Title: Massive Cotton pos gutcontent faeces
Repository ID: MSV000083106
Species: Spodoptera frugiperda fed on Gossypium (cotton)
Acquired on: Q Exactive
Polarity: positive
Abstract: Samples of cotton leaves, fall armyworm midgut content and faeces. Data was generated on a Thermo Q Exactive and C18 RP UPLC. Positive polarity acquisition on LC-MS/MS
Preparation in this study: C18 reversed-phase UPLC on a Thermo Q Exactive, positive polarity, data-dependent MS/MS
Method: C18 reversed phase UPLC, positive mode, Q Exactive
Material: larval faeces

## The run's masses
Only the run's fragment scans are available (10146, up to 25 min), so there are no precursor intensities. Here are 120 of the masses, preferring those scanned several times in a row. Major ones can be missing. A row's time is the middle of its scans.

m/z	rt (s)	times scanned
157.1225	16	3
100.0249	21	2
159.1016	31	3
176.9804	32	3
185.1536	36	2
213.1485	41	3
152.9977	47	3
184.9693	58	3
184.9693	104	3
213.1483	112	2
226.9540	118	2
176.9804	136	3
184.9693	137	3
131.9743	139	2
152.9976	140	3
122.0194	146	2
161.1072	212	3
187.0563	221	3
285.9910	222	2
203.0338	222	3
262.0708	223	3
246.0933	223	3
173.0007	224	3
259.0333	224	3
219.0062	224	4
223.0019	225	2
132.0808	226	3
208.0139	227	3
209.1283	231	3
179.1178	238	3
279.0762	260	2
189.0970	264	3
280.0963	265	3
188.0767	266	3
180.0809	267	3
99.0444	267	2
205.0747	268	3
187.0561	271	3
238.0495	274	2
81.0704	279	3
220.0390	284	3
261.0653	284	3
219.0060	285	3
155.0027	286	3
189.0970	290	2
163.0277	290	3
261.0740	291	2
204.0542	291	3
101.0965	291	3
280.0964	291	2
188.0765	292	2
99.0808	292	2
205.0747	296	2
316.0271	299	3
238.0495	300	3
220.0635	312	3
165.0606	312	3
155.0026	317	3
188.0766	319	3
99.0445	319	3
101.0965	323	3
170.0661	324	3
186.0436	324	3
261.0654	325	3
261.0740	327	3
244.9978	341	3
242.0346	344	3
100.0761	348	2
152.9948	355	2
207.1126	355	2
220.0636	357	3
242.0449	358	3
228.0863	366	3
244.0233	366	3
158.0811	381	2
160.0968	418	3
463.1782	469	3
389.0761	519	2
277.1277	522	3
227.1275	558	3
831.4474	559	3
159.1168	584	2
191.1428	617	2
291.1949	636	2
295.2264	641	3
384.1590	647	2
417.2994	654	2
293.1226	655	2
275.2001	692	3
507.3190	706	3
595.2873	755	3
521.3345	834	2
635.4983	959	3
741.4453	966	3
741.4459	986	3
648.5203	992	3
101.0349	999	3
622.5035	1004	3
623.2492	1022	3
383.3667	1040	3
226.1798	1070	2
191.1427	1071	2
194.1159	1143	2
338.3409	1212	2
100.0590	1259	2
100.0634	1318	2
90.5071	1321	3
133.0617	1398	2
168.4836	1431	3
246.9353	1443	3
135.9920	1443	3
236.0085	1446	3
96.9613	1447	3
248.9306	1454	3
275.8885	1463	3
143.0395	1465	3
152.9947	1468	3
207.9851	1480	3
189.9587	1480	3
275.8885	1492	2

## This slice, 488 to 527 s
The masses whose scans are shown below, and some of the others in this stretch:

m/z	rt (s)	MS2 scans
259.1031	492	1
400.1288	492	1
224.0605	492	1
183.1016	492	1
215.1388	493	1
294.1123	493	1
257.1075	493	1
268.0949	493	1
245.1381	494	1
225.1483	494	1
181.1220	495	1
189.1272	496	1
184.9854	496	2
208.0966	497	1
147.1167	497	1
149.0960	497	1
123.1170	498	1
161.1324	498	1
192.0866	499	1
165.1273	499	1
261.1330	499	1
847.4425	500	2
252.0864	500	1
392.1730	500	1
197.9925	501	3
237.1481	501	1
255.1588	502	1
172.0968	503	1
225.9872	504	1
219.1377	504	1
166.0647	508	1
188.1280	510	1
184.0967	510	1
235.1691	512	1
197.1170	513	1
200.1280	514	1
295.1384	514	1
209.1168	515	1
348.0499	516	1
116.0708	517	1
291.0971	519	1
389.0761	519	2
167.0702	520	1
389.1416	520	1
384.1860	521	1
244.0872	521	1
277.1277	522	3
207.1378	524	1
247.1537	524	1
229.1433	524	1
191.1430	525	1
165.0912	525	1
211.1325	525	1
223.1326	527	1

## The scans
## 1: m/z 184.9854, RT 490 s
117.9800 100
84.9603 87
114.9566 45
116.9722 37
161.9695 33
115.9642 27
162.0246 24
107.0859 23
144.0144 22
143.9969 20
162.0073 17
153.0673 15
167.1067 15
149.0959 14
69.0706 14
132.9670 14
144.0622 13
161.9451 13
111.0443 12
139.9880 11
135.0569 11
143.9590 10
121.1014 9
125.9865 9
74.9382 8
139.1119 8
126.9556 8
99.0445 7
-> Reads as inorganic or metal-containing ion. Estimated probability 0.80.

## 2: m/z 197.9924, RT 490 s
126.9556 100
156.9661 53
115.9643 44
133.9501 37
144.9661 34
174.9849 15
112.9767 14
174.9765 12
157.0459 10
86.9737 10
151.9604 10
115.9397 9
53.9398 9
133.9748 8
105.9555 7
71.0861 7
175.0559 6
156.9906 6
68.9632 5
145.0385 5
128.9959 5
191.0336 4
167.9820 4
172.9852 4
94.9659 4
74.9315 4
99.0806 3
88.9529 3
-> Reads as inorganic or metal-containing ion. Estimated probability 0.80.

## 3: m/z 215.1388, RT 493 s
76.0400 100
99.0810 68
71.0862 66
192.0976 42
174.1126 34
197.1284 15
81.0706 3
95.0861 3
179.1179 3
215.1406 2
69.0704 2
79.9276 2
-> Ion formula C10H19N2O3+; adduct and structure open. Estimated probability 0.99.
Peak formulas, by exact mass:
  m/z 215.1406 C10H19N2O3+ (precursor)
  m/z 197.1284 C10H17N2O2+ loss of H2O
  m/z 174.1126 C8H16NO3+ loss of C2H3N
  m/z 99.0810 C6H11O+
  m/z 76.0400 C2H6NO2+
  m/z 71.0862 C5H11+

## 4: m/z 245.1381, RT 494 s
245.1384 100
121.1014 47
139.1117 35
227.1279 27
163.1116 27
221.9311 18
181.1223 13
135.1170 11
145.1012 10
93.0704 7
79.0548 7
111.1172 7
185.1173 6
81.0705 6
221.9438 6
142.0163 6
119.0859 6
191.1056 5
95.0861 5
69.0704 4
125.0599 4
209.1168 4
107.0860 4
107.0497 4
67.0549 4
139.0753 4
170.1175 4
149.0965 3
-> Ion formula C12H21O5+; adduct and structure open. Estimated probability 1.00.
Peak formulas, by exact mass:
  m/z 245.1384 C12H21O5+ (precursor)
  m/z 227.1279 C12H19O4+ loss of H2O
  m/z 209.1168 C12H17O3+ loss of 2 H2O
  m/z 185.1173 C10H17O3+ loss of C2H4O2
  m/z 181.1223 C11H17O2+ loss of CH2O2 + H2O
  m/z 163.1116 C11H15O+
  m/z 149.0965 C10H13O+
  m/z 145.1012 C11H13+
  m/z 139.1117 C9H15O+
  m/z 139.0753 C8H11O2+
  m/z 135.1170 C10H15+
  m/z 125.0599 C7H9O2+
  m/z 121.1014 C9H13+
  m/z 119.0859 C9H11+
  m/z 111.1172 C8H15+
  m/z 107.0860 C8H11+
  m/z 107.0497 C7H7O+
  m/z 95.0861 C7H11+
  m/z 93.0704 C7H9+
  m/z 81.0705 C6H9+
  m/z 79.0548 C6H7+
  m/z 69.0704 C5H9+
  m/z 67.0549 C5H7+

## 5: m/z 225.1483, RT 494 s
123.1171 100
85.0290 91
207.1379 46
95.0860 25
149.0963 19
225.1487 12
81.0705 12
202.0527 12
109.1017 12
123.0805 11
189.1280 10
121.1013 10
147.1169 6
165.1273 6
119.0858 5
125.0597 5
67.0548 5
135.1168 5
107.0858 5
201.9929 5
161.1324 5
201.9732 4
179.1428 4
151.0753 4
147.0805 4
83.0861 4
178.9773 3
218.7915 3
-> Ion formula C13H21O3+; adduct and structure open. Estimated probability 1.00.
Peak formulas, by exact mass:
  m/z 225.1487 C13H21O3+ (precursor)
  m/z 207.1379 C13H19O2+ loss of H2O
  m/z 189.1280 C13H17O+ loss of 2 H2O
  m/z 165.1273 C11H17O+ loss of C2H4O2
  m/z 161.1324 C12H17+ loss of CH2O2 + H2O
  m/z 149.0963 C10H13O+ loss of C3H8O2
  m/z 147.1169 C11H15+ loss of C2H6O3
  m/z 135.1168 C10H15+ loss of C3H6O3
  m/z 125.0597 C7H9O2+
  m/z 123.1171 C9H15+
  m/z 123.0805 C8H11O+
  m/z 121.1013 C9H13+
  m/z 119.0858 C9H11+
  m/z 109.1017 C8H13+
  m/z 107.0858 C8H11+
  m/z 95.0860 C7H11+
  m/z 85.0290 C4H5O2+
  m/z 81.0705 C6H9+
  m/z 67.0548 C5H7+

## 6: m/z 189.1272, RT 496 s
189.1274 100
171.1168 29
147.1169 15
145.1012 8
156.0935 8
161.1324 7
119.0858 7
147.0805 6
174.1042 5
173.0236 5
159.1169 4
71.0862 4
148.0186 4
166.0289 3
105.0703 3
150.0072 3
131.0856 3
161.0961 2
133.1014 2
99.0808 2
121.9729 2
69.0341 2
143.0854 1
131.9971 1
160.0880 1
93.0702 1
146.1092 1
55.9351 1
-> Ion formula C13H17O+; adduct and structure open. Estimated probability 0.99.
Peak formulas, by exact mass:
  m/z 189.1274 C13H17O+ (precursor)
  m/z 174.1042 C12H14O+•
  m/z 171.1168 C13H15+ loss of H2O
  m/z 161.1324 C12H17+ loss of CO
  m/z 161.0961 C11H13O+ loss of C2H4
  m/z 159.1169 C12H15+ loss of CH2O
  m/z 156.0935 C12H12+•
  m/z 147.1169 C11H15+ loss of C2H2O
  m/z 147.0805 C10H11O+ loss of C3H6
  m/z 145.1012 C11H13+ loss of C2H4O
  m/z 143.0854 C11H11+ loss of C2H6O
  m/z 133.1014 C10H13+ loss of C3H4O
  m/z 131.0856 C10H11+ loss of C3H6O
  m/z 119.0858 C9H11+ loss of C4H6O
  m/z 105.0703 C8H9+ loss of C5H8O
  m/z 99.0808 C6H11O+ loss of C7H6
  m/z 71.0862 C5H11+
  m/z 69.0341 C4H5O+

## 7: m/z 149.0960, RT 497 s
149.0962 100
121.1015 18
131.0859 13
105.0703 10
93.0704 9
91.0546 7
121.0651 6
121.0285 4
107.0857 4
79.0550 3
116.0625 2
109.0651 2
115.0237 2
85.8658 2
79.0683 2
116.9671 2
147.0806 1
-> Ion formula C10H13O+; adduct and structure open. Estimated probability 1.00.
Peak formulas, by exact mass:
  m/z 149.0962 C10H13O+ (precursor)
  m/z 131.0859 C10H11+ loss of H2O
  m/z 121.1015 C9H13+ loss of CO
  m/z 121.0651 C8H9O+ loss of C2H4
  m/z 116.0625 C9H8+•
  m/z 109.0651 C7H9O+ loss of C3H4
  m/z 107.0857 C8H11+ loss of C2H2O
  m/z 105.0703 C8H9+ loss of C2H4O
  m/z 93.0704 C7H9+ loss of C3H4O
  m/z 91.0546 C7H7+ loss of C3H6O
  m/z 79.0550 C6H7+ loss of C4H6O

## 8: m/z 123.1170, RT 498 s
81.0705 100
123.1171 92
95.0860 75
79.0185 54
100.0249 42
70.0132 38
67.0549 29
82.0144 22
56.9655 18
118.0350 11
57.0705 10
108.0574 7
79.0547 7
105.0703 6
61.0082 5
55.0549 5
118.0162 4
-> Ion formula C9H15+; adduct and structure open. Estimated probability 1.00.
Peak formulas, by exact mass:
  m/z 123.1171 C9H15+ (precursor)
  m/z 95.0860 C7H11+ loss of C2H4
  m/z 81.0705 C6H9+ loss of C3H6
  m/z 79.0547 C6H7+ loss of C3H8
  m/z 67.0549 C5H7+ loss of C4H8
  m/z 57.0705 C4H9+ loss of C5H6
  m/z 55.0549 C4H7+ loss of C5H8

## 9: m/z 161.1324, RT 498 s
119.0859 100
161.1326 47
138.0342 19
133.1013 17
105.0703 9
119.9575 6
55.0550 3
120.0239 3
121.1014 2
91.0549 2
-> Ion formula C12H17+; adduct and structure open. Estimated probability 1.00.
Peak formulas, by exact mass:
  m/z 161.1326 C12H17+ (precursor)
  m/z 133.1013 C10H13+ loss of C2H4
  m/z 119.0859 C9H11+ loss of C3H6
  m/z 105.0703 C8H9+ loss of C4H8

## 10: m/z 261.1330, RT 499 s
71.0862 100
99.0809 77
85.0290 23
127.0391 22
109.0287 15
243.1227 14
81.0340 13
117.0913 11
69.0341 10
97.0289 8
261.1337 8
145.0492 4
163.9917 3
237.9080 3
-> Ion formula C12H21O6+; adduct and structure open. Estimated probability 1.00.
Peak formulas, by exact mass:
  m/z 261.1337 C12H21O6+ (precursor)
  m/z 243.1227 C12H19O5+ loss of H2O
  m/z 127.0391 C6H7O3+
  m/z 117.0913 C6H13O2+
  m/z 109.0287 C6H5O2+
  m/z 99.0809 C6H11O+
  m/z 97.0289 C5H5O2+
  m/z 85.0290 C4H5O2+
  m/z 81.0340 C5H5O+
  m/z 71.0862 C5H11+
  m/z 69.0341 C4H5O+

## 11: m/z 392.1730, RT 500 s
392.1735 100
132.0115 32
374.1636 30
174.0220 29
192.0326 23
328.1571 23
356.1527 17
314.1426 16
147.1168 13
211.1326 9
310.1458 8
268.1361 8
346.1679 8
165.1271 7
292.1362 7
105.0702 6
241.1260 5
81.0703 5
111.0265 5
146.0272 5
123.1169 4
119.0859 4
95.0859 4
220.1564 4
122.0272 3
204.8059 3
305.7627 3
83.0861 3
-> Ion formula C17H30NO7S+; adduct and structure open. Estimated probability 0.94. Class: Carboxylic acids and derivatives.
Peak formulas, by exact mass:
  m/z 392.1735 C17H30NO7S+ (precursor)
  m/z 374.1636 C17H28NO6S+ loss of H2O
  m/z 356.1527 C17H26NO5S+ loss of 2 H2O
  m/z 346.1679 C16H28NO5S+ loss of CH2O2
  m/z 314.1426 C15H24NO4S+ loss of C2H6O3
  m/z 292.1362 C16H22NO2S+
  m/z 241.1260 C13H21O2S+
  m/z 211.1326 C12H19O3+
  m/z 192.0326 C6H10NO4S+
  m/z 174.0220 C6H8NO3S+
  m/z 165.1271 C11H17O+
  m/z 147.1168 C11H15+
  m/z 146.0272 C5H8NO2S+
  m/z 132.0115 C4H6NO2S+
  m/z 123.1169 C9H15+
  m/z 122.0272 C3H8NO2S+
  m/z 119.0859 C9H11+
  m/z 111.0265 C6H7S+
  m/z 105.0702 C8H9+
  m/z 95.0859 C7H11+
  m/z 83.0861 C6H11+
  m/z 81.0703 C6H9+

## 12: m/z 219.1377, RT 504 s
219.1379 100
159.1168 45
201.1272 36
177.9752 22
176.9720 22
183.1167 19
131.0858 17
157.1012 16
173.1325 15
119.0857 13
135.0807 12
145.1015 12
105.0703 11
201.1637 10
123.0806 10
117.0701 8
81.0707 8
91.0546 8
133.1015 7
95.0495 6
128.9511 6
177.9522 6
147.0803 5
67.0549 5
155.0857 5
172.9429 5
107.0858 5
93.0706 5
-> Ion formula C14H19O2+; adduct and structure open. Estimated probability 1.00.
Peak formulas, by exact mass:
  m/z 219.1379 C14H19O2+ (precursor)
  m/z 201.1272 C14H17O+ loss of H2O
  m/z 183.1167 C14H15+ loss of 2 H2O
  m/z 173.1325 C13H17+ loss of CH2O2
  m/z 159.1168 C12H15+ loss of C2H4O2
  m/z 157.1012 C12H13+ loss of C2H6O2
  m/z 155.0857 C12H11+
  m/z 147.0803 C10H11O+ loss of C4H8O
  m/z 145.1015 C11H13+ loss of C3H6O2
  m/z 135.0807 C9H11O+ loss of C5H8O
  m/z 133.1015 C10H13+ loss of C4H6O2
  m/z 131.0858 C10H11+ loss of C4H8O2
  m/z 123.0806 C8H11O+ loss of C6H8O
  m/z 119.0857 C9H11+
  m/z 117.0701 C9H9+
  m/z 107.0858 C8H11+
  m/z 105.0703 C8H9+
  m/z 95.0495 C6H7O+
  m/z 93.0706 C7H9+
  m/z 91.0546 C7H7+
  m/z 81.0707 C6H9+
  m/z 67.0549 C5H7+

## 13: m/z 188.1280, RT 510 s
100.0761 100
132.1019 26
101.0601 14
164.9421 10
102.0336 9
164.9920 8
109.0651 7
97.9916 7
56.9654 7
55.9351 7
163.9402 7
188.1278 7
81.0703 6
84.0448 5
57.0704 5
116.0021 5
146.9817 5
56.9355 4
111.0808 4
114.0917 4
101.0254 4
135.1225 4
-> Ion formula C9H18NO3+; adduct and structure open. Estimated probability 0.99.
Peak formulas, by exact mass:
  m/z 188.1278 C9H18NO3+ (precursor)
  m/z 132.1019 C6H14NO2+ loss of C3H4O
  m/z 111.0808 C7H11O+ loss of C2H7NO2
  m/z 109.0651 C7H9O+
  m/z 101.0601 C5H9O2+ loss of C4H9NO
  m/z 100.0761 C5H10NO+ loss of C4H8O2
  m/z 84.0448 C4H6NO+
  m/z 81.0703 C6H9+
  m/z 57.0704 C4H9+

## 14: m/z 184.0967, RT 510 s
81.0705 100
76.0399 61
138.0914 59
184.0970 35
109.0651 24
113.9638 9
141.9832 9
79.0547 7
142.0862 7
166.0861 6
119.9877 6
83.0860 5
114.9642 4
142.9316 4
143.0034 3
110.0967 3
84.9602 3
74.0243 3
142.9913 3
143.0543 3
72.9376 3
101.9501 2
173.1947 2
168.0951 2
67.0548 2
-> Likely formula C9H13NO3 ([M+H]+, ion C9H14NO3+). Estimated probability 0.91. Class: Carboxylic acids and derivatives.
Ranked candidates for C9H13NO3 [M+H]+:
  3,4,5,6-Tetrahydrohippuric acid, O=C(O)C=NC(=O)C1CCCCC1, p=0.12
  2-(hept-6-ynoylamino)acetic acid, C#CCCCCC(=O)NCC(=O)O (in silico), p=0.04
  not listed, p=0.84
Peak formulas, by exact mass:
  m/z 184.0970 C9H14NO3+ (precursor)
  m/z 166.0861 C9H12NO2+ loss of H2O
  m/z 142.0862 C7H12NO2+ loss of C2H2O
  m/z 138.0914 C8H12NO+ loss of CH2O2
  m/z 109.0651 C7H9O+ loss of C2H5NO2
  m/z 83.0860 C6H11+
  m/z 81.0705 C6H9+
  m/z 79.0547 C6H7+
  m/z 76.0399 C2H6NO2+

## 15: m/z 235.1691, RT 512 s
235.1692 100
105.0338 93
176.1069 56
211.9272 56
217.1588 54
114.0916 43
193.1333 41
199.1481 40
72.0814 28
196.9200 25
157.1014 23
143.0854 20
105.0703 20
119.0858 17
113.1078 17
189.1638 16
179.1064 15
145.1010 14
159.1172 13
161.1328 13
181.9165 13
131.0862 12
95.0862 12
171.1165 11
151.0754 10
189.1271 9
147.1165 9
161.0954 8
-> Likely formula C15H22O2 ([M+H]+, ion C15H23O2+). Estimated probability 0.95.
Peak formulas, by exact mass:
  m/z 235.1692 C15H23O2+ (precursor)
  m/z 217.1588 C15H21O+ loss of H2O
  m/z 199.1481 C15H19+ loss of 2 H2O
  m/z 189.1638 C14H21+ loss of CH2O2
  m/z 189.1271 C13H17O+ loss of C2H6O
  m/z 179.1064 C11H15O2+ loss of C4H8
  m/z 171.1165 C13H15+
  m/z 161.1328 C12H17+ loss of C3H6O2
  m/z 159.1172 C12H15+ loss of C3H8O2
  m/z 157.1014 C12H13+
  m/z 151.0754 C9H11O2+ loss of C6H12
  m/z 147.1165 C11H15+ loss of C4H8O2
  m/z 145.1010 C11H13+ loss of C4H10O2
  m/z 131.0862 C10H11+
  m/z 119.0858 C9H11+
  m/z 105.0703 C8H9+
  m/z 105.0338 C7H5O+
  m/z 95.0862 C7H11+

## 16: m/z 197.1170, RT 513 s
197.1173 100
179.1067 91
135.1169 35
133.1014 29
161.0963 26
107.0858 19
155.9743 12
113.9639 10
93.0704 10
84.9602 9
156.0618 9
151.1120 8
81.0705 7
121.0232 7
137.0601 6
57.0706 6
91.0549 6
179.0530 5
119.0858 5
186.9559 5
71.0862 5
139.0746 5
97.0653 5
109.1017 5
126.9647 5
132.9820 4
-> Formula C11H16O3, ion [M+H]+. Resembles Loliolide (CC1(C)CC(O)CC2(C)OC(=O)C=C12) but not peak for peak; possibly an isomer. Compound class: Organoheterocyclic compounds > Benzofurans.
Peak formulas, by exact mass:
  m/z 197.1173 C11H17O3+ (precursor)
  m/z 179.1067 C11H15O2+ loss of H2O
  m/z 161.0963 C11H13O+ loss of 2 H2O
  m/z 151.1120 C10H15O+ loss of CH2O2
  m/z 137.0601 C8H9O2+ loss of C3H8O
  m/z 135.1169 C10H15+ loss of CH2O3
  m/z 133.1014 C10H13+ loss of CH2O2 + H2O
  m/z 119.0858 C9H11+ loss of C2H6O3
  m/z 109.1017 C8H13+ loss of C3H4O3
  m/z 107.0858 C8H11+ loss of C3H6O3
  m/z 93.0704 C7H9+
  m/z 91.0549 C7H7+
  m/z 81.0705 C6H9+

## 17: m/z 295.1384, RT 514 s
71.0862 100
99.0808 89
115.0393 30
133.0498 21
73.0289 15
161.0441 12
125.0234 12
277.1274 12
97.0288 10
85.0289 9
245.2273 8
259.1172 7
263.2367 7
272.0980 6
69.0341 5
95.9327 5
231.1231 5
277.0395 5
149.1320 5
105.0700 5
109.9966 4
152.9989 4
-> Likely formula C12H22O8 ([M+H]+, ion C12H23O8+). Estimated probability 0.98.
Peak formulas, by exact mass:
  m/z 231.1231 C11H19O5+ loss of CH2O2 + H2O
  m/z 161.0441 C6H9O5+
  m/z 149.1320 C11H17+
  m/z 133.0498 C5H9O4+
  m/z 125.0234 C6H5O3+
  m/z 115.0393 C5H7O3+
  m/z 105.0700 C8H9+
  m/z 99.0808 C6H11O+
  m/z 97.0288 C5H5O2+
  m/z 85.0289 C4H5O2+
  m/z 73.0289 C3H5O2+
  m/z 71.0862 C5H11+
  m/z 69.0341 C4H5O+

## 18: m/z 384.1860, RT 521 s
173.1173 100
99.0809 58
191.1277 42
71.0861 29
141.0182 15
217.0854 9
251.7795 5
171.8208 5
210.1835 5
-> Likely formula C15H26O10 ([M+NH4]+, ion C15H30NO10+). Estimated probability 0.98. Class: Fatty Acyls.
Peak formulas, by exact mass:
  m/z 191.1277 C9H19O4+
  m/z 173.1173 C9H17O3+
  m/z 141.0182 C6H5O4+
  m/z 99.0809 C6H11O+
  m/z 71.0861 C5H11+

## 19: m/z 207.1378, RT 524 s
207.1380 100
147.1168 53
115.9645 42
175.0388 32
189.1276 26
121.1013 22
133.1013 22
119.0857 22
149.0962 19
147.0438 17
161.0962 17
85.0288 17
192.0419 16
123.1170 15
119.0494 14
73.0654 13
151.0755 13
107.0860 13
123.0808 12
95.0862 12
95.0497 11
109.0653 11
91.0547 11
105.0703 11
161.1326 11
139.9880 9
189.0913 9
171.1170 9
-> Ion formula C13H19O2+; adduct and structure open. Estimated probability 0.99.
Peak formulas, by exact mass:
  m/z 207.1380 C13H19O2+ (precursor)
  m/z 189.1276 C13H17O+ loss of H2O
  m/z 171.1170 C13H15+ loss of 2 H2O
  m/z 161.1326 C12H17+ loss of CH2O2
  m/z 161.0962 C11H13O+ loss of C2H6O
  m/z 151.0755 C9H11O2+ loss of C4H8
  m/z 149.0962 C10H13O+ loss of C3H6O
  m/z 147.1168 C11H15+ loss of C2H4O2
  m/z 133.1013 C10H13+ loss of C3H6O2
  m/z 123.1170 C9H15+ loss of C4H4O2
  m/z 123.0808 C8H11O+ loss of C5H8O
  m/z 121.1013 C9H13+ loss of C4H6O2
  m/z 119.0857 C9H11+ loss of C4H8O2
  m/z 119.0494 C8H7O+ loss of C5H12O
  m/z 109.0653 C7H9O+ loss of C6H10O
  m/z 107.0860 C8H11+
  m/z 105.0703 C8H9+
  m/z 95.0862 C7H11+
  m/z 95.0497 C6H7O+
  m/z 91.0547 C7H7+
  m/z 85.0288 C4H5O2+
  m/z 73.0654 C4H9O+

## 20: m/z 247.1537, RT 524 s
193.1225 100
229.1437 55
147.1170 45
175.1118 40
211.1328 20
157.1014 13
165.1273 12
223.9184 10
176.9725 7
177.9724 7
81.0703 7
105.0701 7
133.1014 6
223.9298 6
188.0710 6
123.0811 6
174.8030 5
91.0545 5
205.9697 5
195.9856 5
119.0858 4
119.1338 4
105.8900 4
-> Likely formula C12H22O5 ([M+H]+, ion C12H23O5+). Estimated probability 0.94.
Peak formulas, by exact mass:
  m/z 229.1437 C12H21O4+ loss of H2O
  m/z 211.1328 C12H19O3+ loss of 2 H2O
  m/z 193.1225 C12H17O2+ loss of 3 H2O
  m/z 175.1118 C12H15O+
  m/z 165.1273 C11H17O+
  m/z 157.1014 C12H13+
  m/z 147.1170 C11H15+
  m/z 133.1014 C10H13+
  m/z 123.0811 C8H11O+
  m/z 119.0858 C9H11+
  m/z 105.0701 C8H9+
  m/z 91.0545 C7H7+
  m/z 81.0703 C6H9+

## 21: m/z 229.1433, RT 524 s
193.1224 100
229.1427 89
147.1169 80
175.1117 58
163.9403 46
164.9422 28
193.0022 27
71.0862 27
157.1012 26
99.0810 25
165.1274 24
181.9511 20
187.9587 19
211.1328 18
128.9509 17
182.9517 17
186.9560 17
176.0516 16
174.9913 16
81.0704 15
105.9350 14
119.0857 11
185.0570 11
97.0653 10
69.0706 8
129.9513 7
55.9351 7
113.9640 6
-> Ion formula C12H21O4+; adduct and structure open. Estimated probability 0.99.
Ranked candidates:
  CCCCC1OC(=O)C2CC(O)C(O)CC12 as [M+H]+, p=0.08
  6-hydroxydodecanedioic acid, O=C(O)CCCCCC(O)CCCCC(=O)O as [M+H-H2O]+, p=0.04
  not listed, p=0.88
Peak formulas, by exact mass:
  m/z 229.1427 C12H21O4+ (precursor)
  m/z 211.1328 C12H19O3+ loss of H2O
  m/z 193.1224 C12H17O2+ loss of 2 H2O
  m/z 175.1117 C12H15O+ loss of 3 H2O
  m/z 165.1274 C11H17O+ loss of CH2O2 + H2O
  m/z 157.1012 C12H13+
  m/z 147.1169 C11H15+
  m/z 119.0857 C9H11+
  m/z 99.0810 C6H11O+
  m/z 97.0653 C6H9O+
  m/z 81.0704 C6H9+
  m/z 71.0862 C5H11+
  m/z 69.0706 C5H9+

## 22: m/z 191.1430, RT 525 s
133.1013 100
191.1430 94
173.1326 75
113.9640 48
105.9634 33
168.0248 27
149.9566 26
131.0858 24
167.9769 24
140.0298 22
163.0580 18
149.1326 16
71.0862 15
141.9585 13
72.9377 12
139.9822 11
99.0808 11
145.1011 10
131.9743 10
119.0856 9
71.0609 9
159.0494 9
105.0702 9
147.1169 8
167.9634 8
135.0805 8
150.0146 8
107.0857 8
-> Ion formula C13H19O+; adduct and structure open. This ion alone may not settle the call. Estimated probability 0.97.
Peak formulas, by exact mass:
  m/z 191.1430 C13H19O+ (precursor)
  m/z 173.1326 C13H17+ loss of H2O
  m/z 149.1326 C11H17+ loss of C2H2O
  m/z 147.1169 C11H15+ loss of C2H4O
  m/z 145.1011 C11H13+ loss of C2H6O
  m/z 135.0805 C9H11O+ loss of C4H8
  m/z 133.1013 C10H13+ loss of C3H6O
  m/z 131.0858 C10H11+ loss of C3H8O
  m/z 119.0856 C9H11+ loss of C4H8O
  m/z 107.0857 C8H11+ loss of C5H8O
  m/z 105.0702 C8H9+ loss of C5H10O
  m/z 99.0808 C6H11O+ loss of C7H8
  m/z 71.0862 C5H11+

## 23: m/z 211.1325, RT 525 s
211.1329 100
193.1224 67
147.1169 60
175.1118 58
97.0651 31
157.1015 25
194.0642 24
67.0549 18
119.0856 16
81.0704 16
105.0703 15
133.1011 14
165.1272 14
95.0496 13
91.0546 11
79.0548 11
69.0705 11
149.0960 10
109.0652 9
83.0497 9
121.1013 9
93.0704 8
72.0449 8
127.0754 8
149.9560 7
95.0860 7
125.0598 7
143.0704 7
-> Comes out with scan 20, and the two masses fit one molecule, C12H22O5, as [M+H]+ there and [M+H-2H2O]+ here. That would make the ion C12H19O3+.
Peak formulas, by exact mass:
  m/z 211.1329 C12H19O3+ (precursor)
  m/z 193.1224 C12H17O2+ loss of H2O
  m/z 175.1118 C12H15O+ loss of 2 H2O
  m/z 165.1272 C11H17O+ loss of CH2O2
  m/z 157.1015 C12H13+ loss of 3 H2O
  m/z 149.0960 C10H13O+ loss of C2H6O2
  m/z 147.1169 C11H15+ loss of CH2O2 + H2O
  m/z 143.0704 C7H11O3+ loss of C5H8
  m/z 133.1011 C10H13+ loss of C2H6O3
  m/z 127.0754 C7H11O2+ loss of C5H8O
  m/z 125.0598 C7H9O2+ loss of C5H10O
  m/z 121.1013 C9H13+ loss of C3H6O3
  m/z 119.0856 C9H11+ loss of C3H8O3
  m/z 109.0652 C7H9O+
  m/z 105.0703 C8H9+
  m/z 97.0651 C6H9O+
  m/z 95.0860 C7H11+
  m/z 95.0496 C6H7O+
  m/z 93.0704 C7H9+
  m/z 91.0546 C7H7+
  m/z 83.0497 C5H7O+
  m/z 81.0704 C6H9+
  m/z 79.0548 C6H7+
  m/z 69.0705 C5H9+
  m/z 67.0549 C5H7+

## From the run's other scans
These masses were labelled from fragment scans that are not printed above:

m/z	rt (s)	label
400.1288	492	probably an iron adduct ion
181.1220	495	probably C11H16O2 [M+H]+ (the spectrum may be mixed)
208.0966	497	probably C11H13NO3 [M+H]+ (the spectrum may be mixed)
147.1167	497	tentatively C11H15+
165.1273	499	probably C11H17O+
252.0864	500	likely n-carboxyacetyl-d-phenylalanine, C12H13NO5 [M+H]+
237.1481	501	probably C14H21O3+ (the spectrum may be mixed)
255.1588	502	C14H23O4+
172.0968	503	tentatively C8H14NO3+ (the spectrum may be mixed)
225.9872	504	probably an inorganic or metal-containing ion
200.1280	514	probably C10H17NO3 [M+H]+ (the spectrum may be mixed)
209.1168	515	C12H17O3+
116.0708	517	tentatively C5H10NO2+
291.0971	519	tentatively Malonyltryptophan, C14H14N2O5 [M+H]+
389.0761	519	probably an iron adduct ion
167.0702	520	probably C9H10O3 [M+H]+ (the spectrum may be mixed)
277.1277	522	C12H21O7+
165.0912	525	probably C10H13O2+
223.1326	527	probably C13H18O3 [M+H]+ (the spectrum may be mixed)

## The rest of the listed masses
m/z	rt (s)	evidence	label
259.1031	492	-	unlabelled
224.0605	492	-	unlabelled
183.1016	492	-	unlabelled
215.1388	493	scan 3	C10H19N2O3+
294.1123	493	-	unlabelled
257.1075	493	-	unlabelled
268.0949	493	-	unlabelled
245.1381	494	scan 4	C12H21O5+
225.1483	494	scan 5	C13H21O3+
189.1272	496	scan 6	C13H17O+
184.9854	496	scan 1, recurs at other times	probably an inorganic or metal-containing ion (perhaps background, or a peak's tail)
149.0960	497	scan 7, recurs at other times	C10H13O+ (perhaps background, or a peak's tail)
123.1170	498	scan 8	C9H15+
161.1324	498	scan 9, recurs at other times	C12H17+ (perhaps background, or a peak's tail)
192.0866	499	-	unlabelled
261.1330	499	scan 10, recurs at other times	C12H21O6+ (perhaps background, or a peak's tail)
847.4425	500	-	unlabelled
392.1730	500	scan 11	C17H30NO7S+
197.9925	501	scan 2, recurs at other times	probably an inorganic or metal-containing ion (perhaps background, or a peak's tail)
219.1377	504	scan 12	C14H19O2+
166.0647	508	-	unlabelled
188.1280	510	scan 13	C9H18NO3+
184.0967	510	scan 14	probably C9H13NO3 [M+H]+
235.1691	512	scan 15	probably C15H22O2 [M+H]+
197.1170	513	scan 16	tentatively Loliolide or an isomer, C11H16O3 [M+H]+
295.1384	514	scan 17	probably C12H22O8 [M+H]+
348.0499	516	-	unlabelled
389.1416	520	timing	probably [M+Na]+ of the molecule that gives 384.1860 (C15H26O10)
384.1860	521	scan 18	probably C15H26O10 [M+NH4]+
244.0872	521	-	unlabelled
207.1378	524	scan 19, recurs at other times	C13H19O2+ (perhaps background, or a peak's tail)
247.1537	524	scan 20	probably C12H22O5 [M+H]+
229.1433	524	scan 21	C12H21O4+
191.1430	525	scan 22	probably C13H19O+
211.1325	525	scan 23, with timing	probably [M+H-2H2O]+ of the molecule that gives 247.1537 (C12H22O5)

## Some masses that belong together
- At 521 s, 2 masses probably come from one molecule, C15H26O10: 384.1860 [M+NH4]+ and 389.1416 [M+Na]+.
- At 524 s, 2 masses probably come from one molecule, C12H22O5: 247.1537 [M+H]+ and 211.1325 [M+H-2H2O]+.